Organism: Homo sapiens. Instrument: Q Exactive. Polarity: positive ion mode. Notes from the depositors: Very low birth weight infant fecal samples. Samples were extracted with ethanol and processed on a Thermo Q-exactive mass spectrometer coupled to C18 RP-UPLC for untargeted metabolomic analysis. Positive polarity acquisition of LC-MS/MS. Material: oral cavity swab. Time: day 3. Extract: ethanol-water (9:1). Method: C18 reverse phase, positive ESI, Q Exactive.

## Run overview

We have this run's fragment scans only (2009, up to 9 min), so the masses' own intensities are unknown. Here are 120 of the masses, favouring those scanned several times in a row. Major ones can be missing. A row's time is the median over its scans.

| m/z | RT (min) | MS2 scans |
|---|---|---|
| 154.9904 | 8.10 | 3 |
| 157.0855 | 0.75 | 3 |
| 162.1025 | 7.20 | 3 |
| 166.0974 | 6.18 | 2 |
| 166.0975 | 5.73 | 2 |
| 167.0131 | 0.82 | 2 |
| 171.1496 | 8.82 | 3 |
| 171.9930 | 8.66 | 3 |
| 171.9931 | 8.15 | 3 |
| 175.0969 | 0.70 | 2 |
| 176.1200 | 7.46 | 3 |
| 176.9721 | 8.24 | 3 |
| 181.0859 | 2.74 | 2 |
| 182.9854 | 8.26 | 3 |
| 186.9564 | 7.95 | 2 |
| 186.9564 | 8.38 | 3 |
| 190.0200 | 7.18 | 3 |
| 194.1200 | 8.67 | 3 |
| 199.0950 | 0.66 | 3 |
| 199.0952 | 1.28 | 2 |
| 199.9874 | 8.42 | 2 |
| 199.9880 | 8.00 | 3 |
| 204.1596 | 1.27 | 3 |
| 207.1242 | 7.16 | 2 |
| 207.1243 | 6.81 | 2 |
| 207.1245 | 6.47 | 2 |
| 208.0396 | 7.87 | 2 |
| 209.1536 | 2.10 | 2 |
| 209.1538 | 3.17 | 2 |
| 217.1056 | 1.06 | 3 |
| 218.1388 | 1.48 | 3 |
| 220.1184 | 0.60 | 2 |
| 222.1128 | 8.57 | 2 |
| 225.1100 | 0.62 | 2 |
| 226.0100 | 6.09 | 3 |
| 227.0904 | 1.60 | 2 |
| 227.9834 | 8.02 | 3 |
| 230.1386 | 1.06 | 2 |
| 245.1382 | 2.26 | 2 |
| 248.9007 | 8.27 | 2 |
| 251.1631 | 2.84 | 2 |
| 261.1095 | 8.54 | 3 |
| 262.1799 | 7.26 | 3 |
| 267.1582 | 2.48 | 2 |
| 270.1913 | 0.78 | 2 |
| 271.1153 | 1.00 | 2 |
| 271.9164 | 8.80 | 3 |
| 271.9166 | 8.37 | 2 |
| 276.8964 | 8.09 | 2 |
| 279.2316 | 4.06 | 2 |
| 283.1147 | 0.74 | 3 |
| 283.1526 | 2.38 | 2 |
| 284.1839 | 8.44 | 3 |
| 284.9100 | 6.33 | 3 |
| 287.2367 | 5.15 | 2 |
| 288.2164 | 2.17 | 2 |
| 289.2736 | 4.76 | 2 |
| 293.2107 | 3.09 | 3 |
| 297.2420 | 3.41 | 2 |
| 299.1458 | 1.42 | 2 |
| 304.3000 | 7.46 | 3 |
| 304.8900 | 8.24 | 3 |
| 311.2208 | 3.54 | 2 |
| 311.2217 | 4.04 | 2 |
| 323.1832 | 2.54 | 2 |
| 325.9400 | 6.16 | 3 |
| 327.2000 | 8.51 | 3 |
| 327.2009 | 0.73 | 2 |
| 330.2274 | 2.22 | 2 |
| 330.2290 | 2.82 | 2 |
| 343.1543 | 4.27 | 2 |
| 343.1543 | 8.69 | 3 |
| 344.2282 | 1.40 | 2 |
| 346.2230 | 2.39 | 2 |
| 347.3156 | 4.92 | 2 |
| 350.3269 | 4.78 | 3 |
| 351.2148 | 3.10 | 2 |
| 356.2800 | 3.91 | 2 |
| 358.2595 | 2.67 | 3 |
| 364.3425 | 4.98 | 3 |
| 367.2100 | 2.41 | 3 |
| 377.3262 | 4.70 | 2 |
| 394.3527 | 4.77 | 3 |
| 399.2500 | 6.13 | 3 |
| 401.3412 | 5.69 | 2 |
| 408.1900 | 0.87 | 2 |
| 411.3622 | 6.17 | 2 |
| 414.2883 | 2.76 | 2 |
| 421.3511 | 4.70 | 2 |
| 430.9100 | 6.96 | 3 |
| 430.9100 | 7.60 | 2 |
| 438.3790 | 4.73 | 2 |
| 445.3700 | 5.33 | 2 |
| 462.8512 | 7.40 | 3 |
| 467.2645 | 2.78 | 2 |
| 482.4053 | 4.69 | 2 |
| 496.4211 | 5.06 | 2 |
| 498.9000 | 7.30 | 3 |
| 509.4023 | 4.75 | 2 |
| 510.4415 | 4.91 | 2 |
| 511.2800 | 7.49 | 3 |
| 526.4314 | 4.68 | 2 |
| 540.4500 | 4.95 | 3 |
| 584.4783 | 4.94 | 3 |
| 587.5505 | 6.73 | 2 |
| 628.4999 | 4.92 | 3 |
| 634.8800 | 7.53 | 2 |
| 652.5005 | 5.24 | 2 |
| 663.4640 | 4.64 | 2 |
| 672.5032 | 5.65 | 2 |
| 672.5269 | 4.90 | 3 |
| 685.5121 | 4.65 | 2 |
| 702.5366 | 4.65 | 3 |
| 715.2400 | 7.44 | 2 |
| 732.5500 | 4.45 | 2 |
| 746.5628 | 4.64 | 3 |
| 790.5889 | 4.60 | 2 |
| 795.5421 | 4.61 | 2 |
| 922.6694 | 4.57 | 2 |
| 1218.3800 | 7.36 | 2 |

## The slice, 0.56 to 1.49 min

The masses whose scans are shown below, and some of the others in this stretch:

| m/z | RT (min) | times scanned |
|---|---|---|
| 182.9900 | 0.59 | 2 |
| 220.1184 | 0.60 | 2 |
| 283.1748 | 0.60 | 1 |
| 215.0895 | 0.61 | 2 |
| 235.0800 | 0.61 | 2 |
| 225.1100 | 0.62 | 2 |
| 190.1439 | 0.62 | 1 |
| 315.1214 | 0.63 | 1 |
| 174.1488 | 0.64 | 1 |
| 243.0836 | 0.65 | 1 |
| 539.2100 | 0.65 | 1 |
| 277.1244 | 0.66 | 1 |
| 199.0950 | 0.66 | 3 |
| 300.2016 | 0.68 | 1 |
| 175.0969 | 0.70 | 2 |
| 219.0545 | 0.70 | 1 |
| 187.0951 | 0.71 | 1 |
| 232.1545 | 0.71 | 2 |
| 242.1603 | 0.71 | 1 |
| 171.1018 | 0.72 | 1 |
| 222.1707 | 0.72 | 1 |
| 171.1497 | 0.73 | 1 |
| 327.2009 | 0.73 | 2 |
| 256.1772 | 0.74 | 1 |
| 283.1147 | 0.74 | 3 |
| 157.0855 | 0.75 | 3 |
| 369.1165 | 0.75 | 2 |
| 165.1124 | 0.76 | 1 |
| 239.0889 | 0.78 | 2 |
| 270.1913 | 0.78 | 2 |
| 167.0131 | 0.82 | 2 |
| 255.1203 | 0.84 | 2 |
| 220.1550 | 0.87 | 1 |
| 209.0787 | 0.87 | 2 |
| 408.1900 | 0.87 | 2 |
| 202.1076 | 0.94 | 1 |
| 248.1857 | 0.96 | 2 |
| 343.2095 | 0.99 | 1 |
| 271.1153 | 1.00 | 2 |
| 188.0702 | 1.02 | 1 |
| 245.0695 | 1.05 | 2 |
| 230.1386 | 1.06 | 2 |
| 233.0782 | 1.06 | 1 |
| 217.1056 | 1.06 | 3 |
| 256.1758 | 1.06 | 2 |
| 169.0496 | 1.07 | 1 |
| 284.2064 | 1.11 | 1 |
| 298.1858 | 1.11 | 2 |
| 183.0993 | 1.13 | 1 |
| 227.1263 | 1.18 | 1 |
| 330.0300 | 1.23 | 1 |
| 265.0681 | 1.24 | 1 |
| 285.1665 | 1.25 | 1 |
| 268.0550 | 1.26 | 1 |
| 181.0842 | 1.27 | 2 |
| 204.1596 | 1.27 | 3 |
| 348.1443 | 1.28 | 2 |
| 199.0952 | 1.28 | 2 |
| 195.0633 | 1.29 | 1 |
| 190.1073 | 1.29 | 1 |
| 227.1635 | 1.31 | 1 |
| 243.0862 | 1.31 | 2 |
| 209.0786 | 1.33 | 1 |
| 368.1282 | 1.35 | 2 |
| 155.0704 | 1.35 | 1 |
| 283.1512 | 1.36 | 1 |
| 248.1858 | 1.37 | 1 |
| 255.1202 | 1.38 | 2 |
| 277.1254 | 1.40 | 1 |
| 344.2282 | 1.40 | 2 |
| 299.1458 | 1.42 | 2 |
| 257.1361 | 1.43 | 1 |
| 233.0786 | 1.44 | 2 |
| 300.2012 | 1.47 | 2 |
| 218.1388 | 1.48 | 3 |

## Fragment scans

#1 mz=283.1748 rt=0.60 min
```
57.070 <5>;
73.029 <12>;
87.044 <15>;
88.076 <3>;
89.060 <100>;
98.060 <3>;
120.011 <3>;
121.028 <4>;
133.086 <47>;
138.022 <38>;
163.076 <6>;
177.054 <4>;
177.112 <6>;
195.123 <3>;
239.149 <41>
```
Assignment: [M+H]+ of C12H26O7. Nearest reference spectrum Hexaethylene glycol, OCCOCCOCCOCCOCCOCCO; the fit is partial, so an isomer is as likely. (Organooxygen compounds).
Peaks: 87.044 = C4H7O2+; 89.060 = C4H9O2+; 133.086 = C6H13O3+; 177.112 = C8H17O4+; 195.123 = C8H19O5+ (C4H8O2 lost); 239.149 = C10H23O6+ (C2H4O lost)

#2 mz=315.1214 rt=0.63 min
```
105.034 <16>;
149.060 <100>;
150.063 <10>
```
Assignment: Likely Diethylene glycol dibenzoate, O=C(OCCOCCOC(=O)c1ccccc1)c1ccccc1 (C18H18O5, [M+H]+). Confidence 0.84.
Chance of each structure for C18H18O5 [M+H]+: Diethylene glycol dibenzoate, O=C(OCCOCCOC(=O)c1ccccc1)c1ccccc1 (0.84); other (0.16)
Peaks: 105.034 = C7H5O+ benzoyl; 149.060 = C9H9O2+ (*CCOC(=O)c1ccccc1)

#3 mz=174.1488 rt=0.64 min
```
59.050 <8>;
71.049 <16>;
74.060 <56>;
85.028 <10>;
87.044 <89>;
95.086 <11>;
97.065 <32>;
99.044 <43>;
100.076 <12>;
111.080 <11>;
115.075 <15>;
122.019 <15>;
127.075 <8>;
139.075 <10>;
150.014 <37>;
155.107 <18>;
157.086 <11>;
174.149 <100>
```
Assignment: [M+H]+ of C9H19NO2; best candidate, uncertain: CC1(C)CC(O)CC(C)(C)N1O. Confidence 0.54.
Chance of each structure for C9H19NO2 [M+H]+: CC1(C)CC(O)CC(C)(C)N1O (0.54); 3,3,7,7-tetramethyloxazepan-5-ol, CC1(C)CC(O)CC(C)(C)ON1 (0.03); other (0.43)
Peaks: 59.050 = C3H7O+; 71.049 = C4H7O+; 74.060 = C3H8NO+; 85.028 = C4H5O2+; 87.044 = C4H7O2+ (C5H13N lost); 95.086 = C7H11+; 97.065 = C6H9O+; 100.076 = C5H10NO+ (C4H10O lost); 111.080 = C7H11O+; 115.075 = C6H11O2+ (C3H9N lost); 174.149 = precursor

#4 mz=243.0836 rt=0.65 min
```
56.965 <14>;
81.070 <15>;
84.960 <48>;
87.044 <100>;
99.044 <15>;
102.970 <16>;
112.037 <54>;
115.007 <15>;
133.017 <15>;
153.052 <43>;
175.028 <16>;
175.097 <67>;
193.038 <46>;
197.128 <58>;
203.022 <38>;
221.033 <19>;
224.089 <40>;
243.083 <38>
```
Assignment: Best ion formula, uncertain: C9H16NaO6+. This ion alone may not settle the call.

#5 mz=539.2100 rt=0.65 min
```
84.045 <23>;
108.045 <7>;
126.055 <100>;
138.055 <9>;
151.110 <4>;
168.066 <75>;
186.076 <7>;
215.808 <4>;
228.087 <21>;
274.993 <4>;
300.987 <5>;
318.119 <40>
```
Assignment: C21H35N2O14+; most likely C21H34N2O14 as [M+H]+. No structure assigned. Confidence 0.98. Class: Organooxygen compounds.
Chance of each structure for C21H34N2O14 [M+H]+: (DAG)(NAM)-None, CC(=O)NC1C(OC2C(CO)OC(O)C(NC(C)=O)C2OC(C)C(=O)O)OC(COC(C)=O)C(O)C1O (0.12); CC(=O)NC1C(O)OC(CO)C(OC2OC(COC(C)=O)C(O)C(OC(C)C(=O)O)C2NC(C)=O)C1O (in silico) (0.08); (NAG)(DAM)-None, CC(=O)NC1C(OC2C(COC(C)=O)OC(O)C(NC(C)=O)C2OC(C)C(=O)O)OC(CO)C(O)C1O (0.05); other (0.75)
Peaks: 84.045 = C4H6NO+; 108.045 = C6H6NO+; 126.055 = C6H8NO2+; 138.055 = C7H8NO2+; 168.066 = C8H10NO3+; 186.076 = C8H12NO4+; 228.087 = C10H14NO5+; 318.119 = C13H20NO8+

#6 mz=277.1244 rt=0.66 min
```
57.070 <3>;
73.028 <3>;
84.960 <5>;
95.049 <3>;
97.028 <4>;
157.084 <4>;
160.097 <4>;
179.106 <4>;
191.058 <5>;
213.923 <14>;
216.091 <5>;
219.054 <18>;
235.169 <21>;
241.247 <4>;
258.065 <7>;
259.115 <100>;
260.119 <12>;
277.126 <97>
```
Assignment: C10H22NaO7+; most likely C10H22O7 as [M+Na]+. No structure assigned. A better scan would help confirm this. Confidence 0.72.
Peaks: 259.115 = C10H20NaO6+ (H2O lost); 277.126 = precursor

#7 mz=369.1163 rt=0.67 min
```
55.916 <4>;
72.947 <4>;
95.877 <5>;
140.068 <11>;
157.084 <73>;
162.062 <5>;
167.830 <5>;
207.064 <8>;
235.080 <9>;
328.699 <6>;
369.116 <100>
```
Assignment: C15H22NaO9+; most likely C15H22O9 as [M+Na]+. No structure assigned. A better scan would help confirm this. Confidence 0.80.
Peaks: 157.084 = C6H14NaO3+; 207.064 = C9H12NaO4+; 235.080 = C7H16NaO7+; 369.116 = precursor

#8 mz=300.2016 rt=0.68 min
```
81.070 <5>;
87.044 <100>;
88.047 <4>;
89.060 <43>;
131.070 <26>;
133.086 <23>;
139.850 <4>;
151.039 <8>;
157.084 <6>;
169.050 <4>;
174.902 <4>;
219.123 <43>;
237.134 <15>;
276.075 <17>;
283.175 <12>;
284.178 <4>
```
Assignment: Comes out with scan 1, and the two masses fit one molecule, C12H26O7, as [M+H]+ there and [M+NH4]+ here. [M+NH4]+ of C12H26O7; best candidate, uncertain: Hexaethylene glycol, OCCOCCOCCOCCOCCOCCO. Confidence 0.58.
Chance of each structure for C12H26O7 [M+NH4]+: Hexaethylene glycol, OCCOCCOCCOCCOCCOCCO (0.58); other (0.42)
Peaks: 81.070 = C6H9+; 87.044 = C4H7O2+; 89.060 = C4H9O2+; 131.070 = C6H11O3+; 133.086 = C6H13O3+; 219.123 = C10H19O5+; 237.134 = C10H21O6+; 283.175 = C12H27O7+ (NH3 lost)

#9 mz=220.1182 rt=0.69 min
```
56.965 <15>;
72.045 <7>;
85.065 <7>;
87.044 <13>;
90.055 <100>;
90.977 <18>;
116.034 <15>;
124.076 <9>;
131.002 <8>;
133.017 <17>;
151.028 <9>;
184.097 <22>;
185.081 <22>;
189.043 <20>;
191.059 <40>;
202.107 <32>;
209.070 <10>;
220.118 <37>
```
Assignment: [M+H]+ of C9H17NO5; best candidate, uncertain: pantothenic acid, CC(C)(CO)C(O)C(=O)NCCC(=O)O. Confidence 0.58.
Chance of each structure for C9H17NO5 [M+H]+: pantothenic acid, CC(C)(CO)C(O)C(=O)NCCC(=O)O (0.58); other (0.42)
Peaks: 72.045 = C3H6NO+; 85.065 = C5H9O+; 87.044 = C4H7O2+; 90.055 = C3H8NO2+; 116.034 = C4H6NO3+; 124.076 = C7H10NO+; 184.097 = C9H14NO3+ (2 H2O lost); 185.081 = C9H13O4+ (H2O + NH3 lost); 202.107 = C9H16NO4+ (H2O lost); 220.118 = precursor

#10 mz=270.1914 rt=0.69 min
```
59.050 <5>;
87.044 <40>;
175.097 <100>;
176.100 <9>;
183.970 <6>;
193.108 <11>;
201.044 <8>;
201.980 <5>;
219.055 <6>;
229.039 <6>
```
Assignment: Best ion formula, uncertain: C11H28NO6+. Confidence 0.51.
Peaks: 59.050 = C3H7O+; 87.044 = C4H7O2+; 175.097 = C8H15O4+; 193.108 = C8H17O5+

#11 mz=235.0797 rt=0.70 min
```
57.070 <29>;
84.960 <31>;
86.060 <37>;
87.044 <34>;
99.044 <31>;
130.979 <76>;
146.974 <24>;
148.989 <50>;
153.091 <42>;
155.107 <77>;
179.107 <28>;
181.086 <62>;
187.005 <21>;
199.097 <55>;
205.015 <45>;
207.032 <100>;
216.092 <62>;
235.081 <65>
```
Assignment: Best ion formula, uncertain: C8H12N4NaO3+. This ion alone may not settle the call.

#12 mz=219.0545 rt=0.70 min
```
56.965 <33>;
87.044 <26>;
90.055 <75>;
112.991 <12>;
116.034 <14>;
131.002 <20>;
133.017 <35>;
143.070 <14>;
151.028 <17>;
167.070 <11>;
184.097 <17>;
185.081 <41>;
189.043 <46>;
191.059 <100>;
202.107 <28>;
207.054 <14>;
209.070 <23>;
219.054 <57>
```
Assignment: Probably not a sample metabolite as such: calcium adduct ion, CaC7H15O5+. A better scan would help confirm this. Confidence 0.95.

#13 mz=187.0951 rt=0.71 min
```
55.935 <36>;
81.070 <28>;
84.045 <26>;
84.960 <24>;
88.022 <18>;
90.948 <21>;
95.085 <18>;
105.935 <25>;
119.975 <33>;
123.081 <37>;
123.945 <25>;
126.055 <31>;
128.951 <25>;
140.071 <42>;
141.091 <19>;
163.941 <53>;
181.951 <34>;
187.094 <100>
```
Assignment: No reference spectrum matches. Formula: undetermined. Neutral losses: CH2O2 to 141.091. Low-mass fragments fit 140.071 C7H10NO2+, 126.055 C6H8NO2+, 123.081 C8H11O+, 95.085 C7H11+, 81.070 C6H9+.

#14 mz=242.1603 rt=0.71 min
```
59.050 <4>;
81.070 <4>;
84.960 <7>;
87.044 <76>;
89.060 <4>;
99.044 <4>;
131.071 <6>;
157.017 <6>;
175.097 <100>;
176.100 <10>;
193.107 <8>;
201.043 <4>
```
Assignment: C9H24NO6+; most likely C9H20O6 as [M+NH4]+. No structure assigned. Confidence 0.78.
Peaks: 59.050 = C3H7O+; 81.070 = C6H9+; 87.044 = C4H7O2+; 89.060 = C4H9O2+; 99.044 = C5H7O2+; 131.071 = C6H11O3+; 175.097 = C8H15O4+; 193.107 = C8H17O5+

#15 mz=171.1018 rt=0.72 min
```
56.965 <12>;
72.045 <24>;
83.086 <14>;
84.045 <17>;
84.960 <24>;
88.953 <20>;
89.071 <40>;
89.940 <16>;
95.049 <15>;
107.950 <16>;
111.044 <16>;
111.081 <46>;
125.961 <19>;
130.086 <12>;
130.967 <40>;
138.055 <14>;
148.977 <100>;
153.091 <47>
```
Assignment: The ion is C9H15O3+. A better scan would help confirm this. Some main peaks are unassigned, so the spectrum may be mixed.

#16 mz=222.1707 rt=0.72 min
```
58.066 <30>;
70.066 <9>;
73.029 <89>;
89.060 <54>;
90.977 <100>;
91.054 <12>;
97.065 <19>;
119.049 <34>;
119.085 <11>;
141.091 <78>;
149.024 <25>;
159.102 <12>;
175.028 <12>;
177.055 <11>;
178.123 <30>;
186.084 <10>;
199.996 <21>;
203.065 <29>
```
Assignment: Best ion formula, uncertain: C10H24NO4+. Confidence 0.79.
Peaks: 73.029 = C3H5O2+; 89.060 = C4H9O2+; 91.054 = C7H7+; 97.065 = C6H9O+; 119.085 = C9H11+; 141.091 = C8H13O2+; 159.102 = C8H15O3+

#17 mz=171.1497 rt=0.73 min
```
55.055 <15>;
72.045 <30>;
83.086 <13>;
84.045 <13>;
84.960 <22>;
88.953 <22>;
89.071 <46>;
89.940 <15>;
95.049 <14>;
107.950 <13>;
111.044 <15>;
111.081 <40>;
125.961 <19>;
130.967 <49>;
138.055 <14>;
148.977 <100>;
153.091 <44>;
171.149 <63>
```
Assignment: Best ion formula, uncertain: C9H19N2O+. A better scan would help confirm this. Some main peaks are unassigned, so the spectrum may be mixed.

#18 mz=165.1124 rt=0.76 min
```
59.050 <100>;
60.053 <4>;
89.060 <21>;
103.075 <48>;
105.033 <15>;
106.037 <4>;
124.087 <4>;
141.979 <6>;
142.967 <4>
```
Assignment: [M+H]+ of C7H16O4; best candidate, uncertain: Triethylene glycol monomethyl ether, COCCOCCOCCO. Confidence 0.64. Class: Organooxygen compounds.
Chance of each structure for C7H16O4 [M+H]+: Triethylene glycol monomethyl ether, COCCOCCOCCO (0.64); other (0.36)
Peaks: 59.050 = C3H7O+; 89.060 = C4H9O2+ (C3H8O2 lost); 103.075 = C5H11O2+ (C2H6O2 lost)

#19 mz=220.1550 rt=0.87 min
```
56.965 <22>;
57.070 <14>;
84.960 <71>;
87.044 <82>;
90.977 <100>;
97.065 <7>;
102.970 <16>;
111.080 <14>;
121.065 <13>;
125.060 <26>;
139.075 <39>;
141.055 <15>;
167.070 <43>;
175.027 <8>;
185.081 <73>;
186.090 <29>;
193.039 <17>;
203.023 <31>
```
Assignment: The ion is C10H22NO4+. A better scan would help confirm this. Some main peaks are unassigned, so the spectrum may be mixed.

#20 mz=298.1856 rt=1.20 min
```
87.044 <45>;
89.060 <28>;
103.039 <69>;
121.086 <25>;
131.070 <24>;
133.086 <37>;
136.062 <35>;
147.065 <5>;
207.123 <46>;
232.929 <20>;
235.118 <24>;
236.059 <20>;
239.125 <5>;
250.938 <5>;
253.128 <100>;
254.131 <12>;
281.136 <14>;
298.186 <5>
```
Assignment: C12H28NO7+; most likely C12H24O7 as [M+NH4]+. No structure assigned. Confidence 0.94. Class: Carboxylic acids and derivatives.
Chance of each structure for C12H24O7 [M+NH4]+: CCOC(=O)COCCOCCOCCOCCO (0.48); other (0.52)
Peaks: 87.044 = C4H7O2+; 89.060 = C4H9O2+; 103.039 = C4H7O3+; 121.086 = C5H13O3+; 131.070 = C6H11O3+; 133.086 = C6H13O3+; 147.065 = C6H11O4+; 207.123 = C9H19O5+ (C3H9NO2 lost); 235.118 = C10H19O6+; 253.128 = C10H21O7+ (C2H7N lost); 298.186 = precursor

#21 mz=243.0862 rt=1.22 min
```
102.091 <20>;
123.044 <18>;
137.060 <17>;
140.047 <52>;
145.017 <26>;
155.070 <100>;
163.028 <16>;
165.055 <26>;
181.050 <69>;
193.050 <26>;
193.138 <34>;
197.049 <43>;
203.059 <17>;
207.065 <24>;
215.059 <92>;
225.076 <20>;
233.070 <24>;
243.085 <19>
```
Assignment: C11H15O6+; most likely C11H14O6 as [M+H]+. No structure assigned. Confidence 0.94. Class: Organooxygen compounds.
Chance of each structure for C11H14O6 [M+H]+: 2,3-dihydroxy-1-(4-hydroxy-3,5-dimethoxyphenyl)propan-1-one, COc1cc(C(=O)C(O)CO)cc(OC)c1O (0.48); methyl 2-hydroxy-2-(4-hydroxy-3,5-dimethoxyphenyl)acetate, COC(=O)C(O)c1cc(OC)c(O)c(OC)c1 (0.04); other (0.48)
Peaks: 123.044 = C7H7O2+; 137.060 = C8H9O2+; 140.047 = C7H8O3+•; 155.070 = C8H11O3+ (C3H4O3 lost); 165.055 = C9H9O3+ (C2H6O3 lost); 181.050 = C9H9O4+ (C2H6O2 lost); 193.050 = C10H9O4+; 207.065 = C11H11O4+ (2 H2O lost); 225.076 = C11H13O5+ (H2O lost); 243.085 = precursor

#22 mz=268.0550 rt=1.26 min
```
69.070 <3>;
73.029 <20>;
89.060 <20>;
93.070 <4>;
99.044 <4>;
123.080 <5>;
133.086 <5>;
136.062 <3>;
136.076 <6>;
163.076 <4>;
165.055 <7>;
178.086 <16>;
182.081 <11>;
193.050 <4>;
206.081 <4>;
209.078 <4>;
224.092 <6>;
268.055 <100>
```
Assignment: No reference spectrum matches. Ranked ion formulas (unconfirmed): C10H13ClF2NO3+ 0.45. Low-mass fragments fit 136.062 C5H6N5+, 89.060 C4H9O2+, 73.029 C3H5O2+. Possible markers: 136.062 (protonated adenine), 89.060 (polyethylene glycol unit).

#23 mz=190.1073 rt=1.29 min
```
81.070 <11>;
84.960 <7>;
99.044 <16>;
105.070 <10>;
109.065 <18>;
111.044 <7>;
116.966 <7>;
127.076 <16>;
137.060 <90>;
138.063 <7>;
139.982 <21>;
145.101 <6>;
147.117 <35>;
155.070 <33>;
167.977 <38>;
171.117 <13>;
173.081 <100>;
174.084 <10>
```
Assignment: C8H16NO4+; most likely C8H12O4 as [M+NH4]+. No structure assigned. Confidence 0.92.
Peaks: 81.070 = C6H9+; 99.044 = C5H7O2+ (C3H9NO2 lost); 109.065 = C7H9O+; 111.044 = C6H7O2+; 127.076 = C7H11O2+ (CH5NO2 lost); 137.060 = C8H9O2+ (2 H2O + NH3 lost); 155.070 = C8H11O3+ (H2O + NH3 lost); 173.081 = C8H13O4+ (NH3 lost)

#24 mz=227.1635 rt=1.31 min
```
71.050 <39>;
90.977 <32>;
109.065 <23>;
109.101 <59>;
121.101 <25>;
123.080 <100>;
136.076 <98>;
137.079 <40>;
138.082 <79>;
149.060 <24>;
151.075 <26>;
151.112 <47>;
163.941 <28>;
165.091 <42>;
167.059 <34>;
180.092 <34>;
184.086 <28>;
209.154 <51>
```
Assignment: C13H23O3+; most likely C13H22O3 as [M+H]+. No structure assigned. Confidence 0.94.
Peaks: 71.050 = C4H7O+; 109.065 = C7H9O+; 109.101 = C8H13+; 121.101 = C9H13+; 123.080 = C8H11O+; 151.112 = C10H15O+ (C3H8O2 lost); 165.091 = C10H13O2+; 209.154 = C13H21O2+ (H2O lost)

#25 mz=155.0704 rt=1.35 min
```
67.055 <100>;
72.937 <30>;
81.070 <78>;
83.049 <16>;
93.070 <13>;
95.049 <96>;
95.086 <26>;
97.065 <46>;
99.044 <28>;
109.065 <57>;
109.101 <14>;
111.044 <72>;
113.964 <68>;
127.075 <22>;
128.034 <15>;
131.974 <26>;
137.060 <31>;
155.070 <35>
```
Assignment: Appears at about the same time as scan 23, and the two masses fit one molecule, C8H12O4, as [M+NH4]+ there and [M+H-H2O]+ here. That would make the ion C8H11O3+.
Peaks: 67.055 = C5H7+ (C3H4O3 lost); 81.070 = C6H9+ (C2H2O3 lost); 83.049 = C5H7O+ (C3H4O2 lost); 93.070 = C7H9+ (CH2O3 lost); 95.049 = C6H7O+ (C2H4O2 lost); 97.065 = C6H9O+ (C2H2O2 lost); 99.044 = C5H7O2+ (C3H4O lost); 109.065 = C7H9O+ (CH2O2 lost); 111.044 = C6H7O2+ (C2H4O lost); 127.075 = C7H11O2+ (CO lost); 137.060 = C8H9O2+ (H2O lost); 155.070 = precursor

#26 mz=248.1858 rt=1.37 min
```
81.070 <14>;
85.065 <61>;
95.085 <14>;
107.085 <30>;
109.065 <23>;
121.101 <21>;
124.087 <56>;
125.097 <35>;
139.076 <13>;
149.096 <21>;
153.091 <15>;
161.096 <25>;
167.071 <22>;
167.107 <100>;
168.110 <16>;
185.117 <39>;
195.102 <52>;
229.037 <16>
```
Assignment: C12H26NO4+; most likely C12H22O4 as [M+NH4]+. No structure assigned. Confidence 0.90.
Peaks: 81.070 = C6H9+; 85.065 = C5H9O+; 95.085 = C7H11+; 107.085 = C8H11+; 109.065 = C7H9O+; 121.101 = C9H13+; 125.097 = C8H13O+; 149.096 = C10H13O+; 153.091 = C9H13O2+; 167.107 = C10H15O2+; 185.117 = C10H17O3+

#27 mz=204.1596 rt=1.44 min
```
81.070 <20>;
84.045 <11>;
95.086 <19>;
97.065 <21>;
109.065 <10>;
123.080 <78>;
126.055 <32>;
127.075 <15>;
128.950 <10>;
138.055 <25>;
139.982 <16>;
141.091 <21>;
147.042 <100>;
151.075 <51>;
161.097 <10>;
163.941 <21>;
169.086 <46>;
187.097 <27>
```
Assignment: C10H22NO3+; most likely C10H18O3 as [M+NH4]+. No structure assigned. Some main peaks are unassigned, so the spectrum may be mixed.

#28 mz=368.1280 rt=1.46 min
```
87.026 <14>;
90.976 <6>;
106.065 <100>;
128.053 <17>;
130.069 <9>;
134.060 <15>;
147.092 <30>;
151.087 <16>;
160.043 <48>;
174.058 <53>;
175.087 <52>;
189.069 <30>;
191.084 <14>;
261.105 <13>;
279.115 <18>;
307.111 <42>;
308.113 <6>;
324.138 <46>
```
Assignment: Tentatively CC1(C)SC(C(NC(=O)C(N)c2ccccc2)C(=O)O)NC1C(=O)O or a related isomer (C16H21N3O5S, [M+H]+). Confidence 0.60. Class: Carboxylic acids and derivatives.
Peaks: 87.026 = C4H7S+; 106.065 = C7H8N+; 128.053 = C6H10NS+; 130.069 = C6H12NS+; 134.060 = C8H8NO+; 147.092 = C9H11N2+; 151.087 = C8H11N2O+; 160.043 = C6H10NO2S+; 174.058 = C7H12NO2S+; 175.087 = C10H11N2O+; 191.084 = C7H15N2O2S+; 261.105 = C14H17N2OS+; 279.115 = C14H19N2O2S+ (C2H3NO3 lost); 307.111 = C15H19N2O3S+ (CH3NO2 lost); 324.138 = C15H22N3O3S+ (CO2 lost)

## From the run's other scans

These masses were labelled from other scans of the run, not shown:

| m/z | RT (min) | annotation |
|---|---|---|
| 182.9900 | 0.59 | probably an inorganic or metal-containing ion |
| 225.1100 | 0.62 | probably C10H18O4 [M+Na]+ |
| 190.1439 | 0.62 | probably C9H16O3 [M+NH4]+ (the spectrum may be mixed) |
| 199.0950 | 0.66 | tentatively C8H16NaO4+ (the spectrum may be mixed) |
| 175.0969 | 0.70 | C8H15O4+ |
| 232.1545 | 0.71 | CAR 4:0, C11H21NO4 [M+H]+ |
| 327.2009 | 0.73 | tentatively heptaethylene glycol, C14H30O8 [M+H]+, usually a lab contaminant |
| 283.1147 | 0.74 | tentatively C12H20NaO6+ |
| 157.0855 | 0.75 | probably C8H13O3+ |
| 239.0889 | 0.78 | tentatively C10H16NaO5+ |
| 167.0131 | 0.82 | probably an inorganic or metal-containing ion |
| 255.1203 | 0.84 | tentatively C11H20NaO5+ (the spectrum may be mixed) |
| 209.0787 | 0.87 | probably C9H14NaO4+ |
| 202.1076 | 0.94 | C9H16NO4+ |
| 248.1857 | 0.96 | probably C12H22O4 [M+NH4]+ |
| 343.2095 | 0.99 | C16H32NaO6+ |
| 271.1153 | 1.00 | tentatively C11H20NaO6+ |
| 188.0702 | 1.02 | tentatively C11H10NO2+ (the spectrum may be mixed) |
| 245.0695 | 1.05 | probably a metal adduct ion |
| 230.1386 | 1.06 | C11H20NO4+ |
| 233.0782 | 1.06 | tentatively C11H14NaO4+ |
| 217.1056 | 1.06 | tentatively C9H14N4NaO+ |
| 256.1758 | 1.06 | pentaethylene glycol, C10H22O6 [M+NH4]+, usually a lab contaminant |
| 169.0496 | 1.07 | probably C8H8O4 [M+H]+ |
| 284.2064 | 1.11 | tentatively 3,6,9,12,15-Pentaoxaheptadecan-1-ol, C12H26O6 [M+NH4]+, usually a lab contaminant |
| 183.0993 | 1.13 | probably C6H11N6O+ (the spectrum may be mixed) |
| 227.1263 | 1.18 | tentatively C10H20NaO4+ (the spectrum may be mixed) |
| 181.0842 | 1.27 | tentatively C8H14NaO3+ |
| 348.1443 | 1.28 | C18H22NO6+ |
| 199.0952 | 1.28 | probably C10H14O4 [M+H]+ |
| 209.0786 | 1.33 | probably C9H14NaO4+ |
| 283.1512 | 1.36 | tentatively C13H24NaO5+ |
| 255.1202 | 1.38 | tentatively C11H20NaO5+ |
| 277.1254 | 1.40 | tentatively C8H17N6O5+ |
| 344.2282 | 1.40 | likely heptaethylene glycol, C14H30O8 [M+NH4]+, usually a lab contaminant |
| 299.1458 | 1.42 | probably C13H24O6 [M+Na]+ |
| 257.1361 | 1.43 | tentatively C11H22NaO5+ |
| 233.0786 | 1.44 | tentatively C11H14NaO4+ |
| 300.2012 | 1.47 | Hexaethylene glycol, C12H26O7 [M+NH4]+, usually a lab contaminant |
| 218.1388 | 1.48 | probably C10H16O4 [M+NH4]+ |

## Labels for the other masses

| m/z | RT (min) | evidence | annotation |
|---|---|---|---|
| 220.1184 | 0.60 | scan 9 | tentatively pantothenic acid, C9H17NO5 [M+H]+ |
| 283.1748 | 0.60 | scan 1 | tentatively Hexaethylene glycol or an isomer, C12H26O7 [M+H]+, usually a lab contaminant |
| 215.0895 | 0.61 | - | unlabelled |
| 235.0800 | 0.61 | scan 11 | tentatively C8H12N4NaO3+ |
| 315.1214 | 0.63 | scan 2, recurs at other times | likely Diethylene glycol dibenzoate, C18H18O5 [M+H]+, usually a lab contaminant (perhaps background, or a peak's tail) |
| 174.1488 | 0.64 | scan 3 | tentatively CC1(C)CC(O)CC(C)(C)N1O, C9H19NO2 [M+H]+ |
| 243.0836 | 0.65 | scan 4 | tentatively C9H16NaO6+ |
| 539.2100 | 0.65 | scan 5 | probably C21H34N2O14 [M+H]+ |
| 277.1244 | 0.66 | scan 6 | probably C10H22O7 [M+Na]+ |
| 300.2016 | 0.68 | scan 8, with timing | probably [M+NH4]+ of the molecule that gives 283.1748 (tentatively Hexaethylene glycol or an isomer), usually a lab contaminant |
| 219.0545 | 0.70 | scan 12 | probably a calcium adduct ion |
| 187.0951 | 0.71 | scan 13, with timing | probably [M+Na]+ of the molecule that gives 165.1124 (tentatively Triethylene glycol monomethyl ether), usually a lab contaminant |
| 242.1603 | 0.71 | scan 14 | probably C9H20O6 [M+NH4]+ |
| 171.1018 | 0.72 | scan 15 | probably C9H15O3+ (the spectrum may be mixed) |
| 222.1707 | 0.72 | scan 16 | tentatively C10H24NO4+ |
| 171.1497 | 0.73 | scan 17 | tentatively C9H19N2O+ (the spectrum may be mixed) |
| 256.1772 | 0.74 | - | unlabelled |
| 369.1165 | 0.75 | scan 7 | probably C15H22O9 [M+Na]+ |
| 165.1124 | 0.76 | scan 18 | tentatively Triethylene glycol monomethyl ether, C7H16O4 [M+H]+, usually a lab contaminant |
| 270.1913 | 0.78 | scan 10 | tentatively C11H28NO6+ |
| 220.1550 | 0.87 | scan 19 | probably C10H22NO4+ (the spectrum may be mixed) |
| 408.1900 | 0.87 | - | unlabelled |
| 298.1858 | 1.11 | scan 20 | probably C12H24O7 [M+NH4]+ |
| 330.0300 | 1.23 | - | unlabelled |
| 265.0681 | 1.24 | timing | probably [M+Na]+ of the molecule that gives 243.0862 (C11H14O6) |
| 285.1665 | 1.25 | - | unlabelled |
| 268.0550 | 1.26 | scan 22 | unlabelled |
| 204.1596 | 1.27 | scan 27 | probably C10H18O3 [M+NH4]+ (the spectrum may be mixed) |
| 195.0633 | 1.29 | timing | probably [M+Na]+ of the molecule that gives 190.1073 (C8H12O4) |
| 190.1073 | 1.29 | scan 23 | probably C8H12O4 [M+NH4]+ |
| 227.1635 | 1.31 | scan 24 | probably C13H22O3 [M+H]+ |
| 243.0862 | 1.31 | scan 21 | probably C11H14O6 [M+H]+ |
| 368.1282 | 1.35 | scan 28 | tentatively CC1(C)SC(C(NC(=O)C(N)c2ccccc2)C(=O)O)NC1C(=O)O or an isomer, C16H21N3O5S [M+H]+ |
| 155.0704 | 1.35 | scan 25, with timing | probably [M+H-H2O]+ of the molecule that gives 190.1073 (C8H12O4) |
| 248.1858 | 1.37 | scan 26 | probably C12H22O4 [M+NH4]+ |

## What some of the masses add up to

- At 0.60 min, 2 masses probably come from one molecule, tentatively Hexaethylene glycol or an isomer (C12H26O7), usually a lab contaminant: 283.1748 [M+H]+ and 300.2016 [M+NH4]+.
- At 0.76 min, 2 masses probably come from one molecule, tentatively Triethylene glycol monomethyl ether (C7H16O4), usually a lab contaminant: 165.1124 [M+H]+ and 187.0951 [M+Na]+.
- At 1.29 min, 3 masses probably come from one molecule, C8H12O4: 190.1073 [M+NH4]+, 195.0633 [M+Na]+ and 155.0704 [M+H-H2O]+.
- At 1.31 min, 2 masses probably come from one molecule, C11H14O6: 243.0862 [M+H]+ and 265.0681 [M+Na]+.